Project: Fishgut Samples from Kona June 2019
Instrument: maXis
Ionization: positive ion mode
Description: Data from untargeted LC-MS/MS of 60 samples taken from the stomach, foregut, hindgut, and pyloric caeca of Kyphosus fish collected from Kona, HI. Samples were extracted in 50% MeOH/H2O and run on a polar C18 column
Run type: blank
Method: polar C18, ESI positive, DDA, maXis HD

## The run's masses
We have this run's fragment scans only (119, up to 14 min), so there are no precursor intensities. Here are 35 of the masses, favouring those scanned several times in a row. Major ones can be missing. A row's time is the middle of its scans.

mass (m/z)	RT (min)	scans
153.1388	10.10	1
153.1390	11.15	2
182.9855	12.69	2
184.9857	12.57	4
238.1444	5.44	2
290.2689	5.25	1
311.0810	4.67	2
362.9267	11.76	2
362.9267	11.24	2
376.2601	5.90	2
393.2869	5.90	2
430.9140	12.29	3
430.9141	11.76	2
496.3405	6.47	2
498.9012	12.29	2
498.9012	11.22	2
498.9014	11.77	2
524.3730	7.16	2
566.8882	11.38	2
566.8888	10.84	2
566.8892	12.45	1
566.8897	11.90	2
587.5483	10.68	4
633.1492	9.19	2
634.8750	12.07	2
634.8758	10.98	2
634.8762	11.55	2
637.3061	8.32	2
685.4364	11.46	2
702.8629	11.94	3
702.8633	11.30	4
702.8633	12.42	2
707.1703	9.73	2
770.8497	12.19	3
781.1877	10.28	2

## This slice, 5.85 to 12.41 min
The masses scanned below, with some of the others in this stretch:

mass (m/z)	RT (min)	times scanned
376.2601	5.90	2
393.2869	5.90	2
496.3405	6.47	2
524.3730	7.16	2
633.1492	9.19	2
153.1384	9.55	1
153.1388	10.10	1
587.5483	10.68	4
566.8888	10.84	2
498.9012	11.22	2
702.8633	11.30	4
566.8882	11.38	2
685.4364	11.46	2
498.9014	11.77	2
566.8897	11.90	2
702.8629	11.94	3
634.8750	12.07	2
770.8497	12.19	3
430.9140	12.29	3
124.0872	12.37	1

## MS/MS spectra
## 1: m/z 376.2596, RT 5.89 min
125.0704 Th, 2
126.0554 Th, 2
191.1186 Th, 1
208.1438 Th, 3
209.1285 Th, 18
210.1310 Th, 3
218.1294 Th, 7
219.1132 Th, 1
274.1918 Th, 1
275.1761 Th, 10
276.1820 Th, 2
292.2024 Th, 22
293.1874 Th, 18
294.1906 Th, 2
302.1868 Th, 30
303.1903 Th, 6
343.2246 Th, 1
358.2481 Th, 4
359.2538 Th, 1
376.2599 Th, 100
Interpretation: Composition C21H34N3O3+; not identified further. Class: Benzene and substituted derivatives.
Annotated peaks: 125.0704 = C6H9N2O+; 126.0554 = C6H8NO2+; 208.1438 = C11H18N3O+; 209.1285 = C11H17N2O2+; 218.1294 = C12H16N3O+; 219.1132 = C12H15N2O2+; 275.1761 = C16H23N2O2+; 292.2024 = C16H26N3O2+ loss of C5H8O; 293.1874 = C16H25N2O3+ loss of C5H9N; 302.1868 = C17H24N3O2+ loss of C4H10O; 358.2481 = C21H32N3O2+ loss of H2O; 376.2599 = precursor

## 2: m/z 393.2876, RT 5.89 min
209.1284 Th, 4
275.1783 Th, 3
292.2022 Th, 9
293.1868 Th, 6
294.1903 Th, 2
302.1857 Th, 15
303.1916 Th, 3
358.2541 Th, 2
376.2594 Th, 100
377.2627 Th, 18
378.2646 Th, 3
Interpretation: [M+NH4]+ of C21H33N3O3; best candidate, uncertain: CC(C)(C)C(=O)Nc1cc(NC(=O)C(C)(C)C)cc(NC(=O)C(C)(C)C)c1. Class: Benzene and substituted derivatives.
Annotated peaks: 292.2022 = C16H26N3O2+; 293.1868 = C16H25N2O3+; 376.2594 = C21H34N3O3+ loss of NH3
Structure candidates for C21H33N3O3 [M+NH4]+, most likely first: 67% CC(C)(C)C(=O)Nc1cc(NC(=O)C(C)(C)C)cc(NC(=O)C(C)(C)C)c1; 5% N-[3,5-bis(2-methylbutanoylamino)phenyl]-2-methylbutanamide, CCC(C)C(=O)Nc1cc(NC(=O)C(C)CC)cc(NC(=O)C(C)CC)c1; 28% other

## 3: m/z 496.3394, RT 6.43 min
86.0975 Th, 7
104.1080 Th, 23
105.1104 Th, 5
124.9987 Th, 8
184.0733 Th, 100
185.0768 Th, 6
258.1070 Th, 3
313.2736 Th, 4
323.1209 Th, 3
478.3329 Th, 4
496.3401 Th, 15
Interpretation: Lipid: LPC 16:0 (C24H50NO7P, [M+H]+).
Annotated peaks: 86.0975 = C5H12N+; 104.1080 = C5H14NO+; 184.0733 = C5H15NO4P+; 496.3401 = precursor

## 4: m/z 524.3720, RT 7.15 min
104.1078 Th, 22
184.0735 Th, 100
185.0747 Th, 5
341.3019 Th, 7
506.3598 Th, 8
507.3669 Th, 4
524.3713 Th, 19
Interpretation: Lipid: LPC 18:0 (C26H54NO7P, [M+H]+).
Annotated peaks: 104.1078 = C5H14NO+; 184.0735 = C5H15NO4P+; 506.3598 = C26H53NO6P+ loss of H2O; 524.3713 = precursor

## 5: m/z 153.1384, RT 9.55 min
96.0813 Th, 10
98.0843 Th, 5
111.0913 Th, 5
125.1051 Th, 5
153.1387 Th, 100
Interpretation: Composition C9H17N2+; not identified further. Class: Azepanes.
Annotated peaks: 96.0813 = C6H10N+ loss of C3H7N; 111.0913 = C6H11N2+ loss of C3H6; 153.1387 = precursor

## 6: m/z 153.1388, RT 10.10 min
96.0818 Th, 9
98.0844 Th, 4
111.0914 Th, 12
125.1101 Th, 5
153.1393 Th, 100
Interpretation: Composition C9H17N2+; not identified further. Class: Azepanes.
Annotated peaks: 96.0818 = C6H10N+ loss of C3H7N; 111.0914 = C6H11N2+ loss of C3H6; 153.1393 = precursor

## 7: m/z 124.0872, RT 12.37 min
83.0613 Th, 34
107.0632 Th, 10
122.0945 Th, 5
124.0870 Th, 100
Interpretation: Composition C6H10N3+; not identified further.
Annotated peaks: 83.0613 = C4H7N2+ loss of C2H3N; 124.0870 = precursor

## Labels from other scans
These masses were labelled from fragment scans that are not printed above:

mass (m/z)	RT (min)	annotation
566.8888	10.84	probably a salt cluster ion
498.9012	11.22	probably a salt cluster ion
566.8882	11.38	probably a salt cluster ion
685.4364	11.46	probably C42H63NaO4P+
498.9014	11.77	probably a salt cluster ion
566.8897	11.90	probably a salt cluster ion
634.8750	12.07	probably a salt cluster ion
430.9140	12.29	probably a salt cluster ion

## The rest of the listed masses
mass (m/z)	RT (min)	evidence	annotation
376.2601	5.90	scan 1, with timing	probably [M+H]+ of the molecule that gives 393.2869 (C21H33N3O3), usually a lab contaminant
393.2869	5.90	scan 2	tentatively CC(C)(C)C(=O)Nc1cc(NC(=O)C(C)(C)C)cc(NC(=O)C(C)(C)C)c1, C21H33N3O3 [M+NH4]+, usually a lab contaminant
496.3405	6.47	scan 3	LPC 16:0, C24H50NO7P [M+H]+
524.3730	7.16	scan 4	LPC 18:0, C26H54NO7P [M+H]+
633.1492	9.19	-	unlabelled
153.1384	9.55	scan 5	C9H17N2+
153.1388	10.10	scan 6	C9H17N2+
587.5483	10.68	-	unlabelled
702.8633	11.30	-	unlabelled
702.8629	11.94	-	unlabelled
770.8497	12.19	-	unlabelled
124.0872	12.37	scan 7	C6H10N3+

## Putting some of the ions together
- At 5.90 min, 2 masses probably come from one molecule, tentatively CC(C)(C)C(=O)Nc1cc(NC(=O)C(C)(C)C)cc(NC(=O)C(C)(C)C)c1 (C21H33N3O3), usually a lab contaminant: 393.2869 [M+NH4]+ and 376.2601 [M+H]+.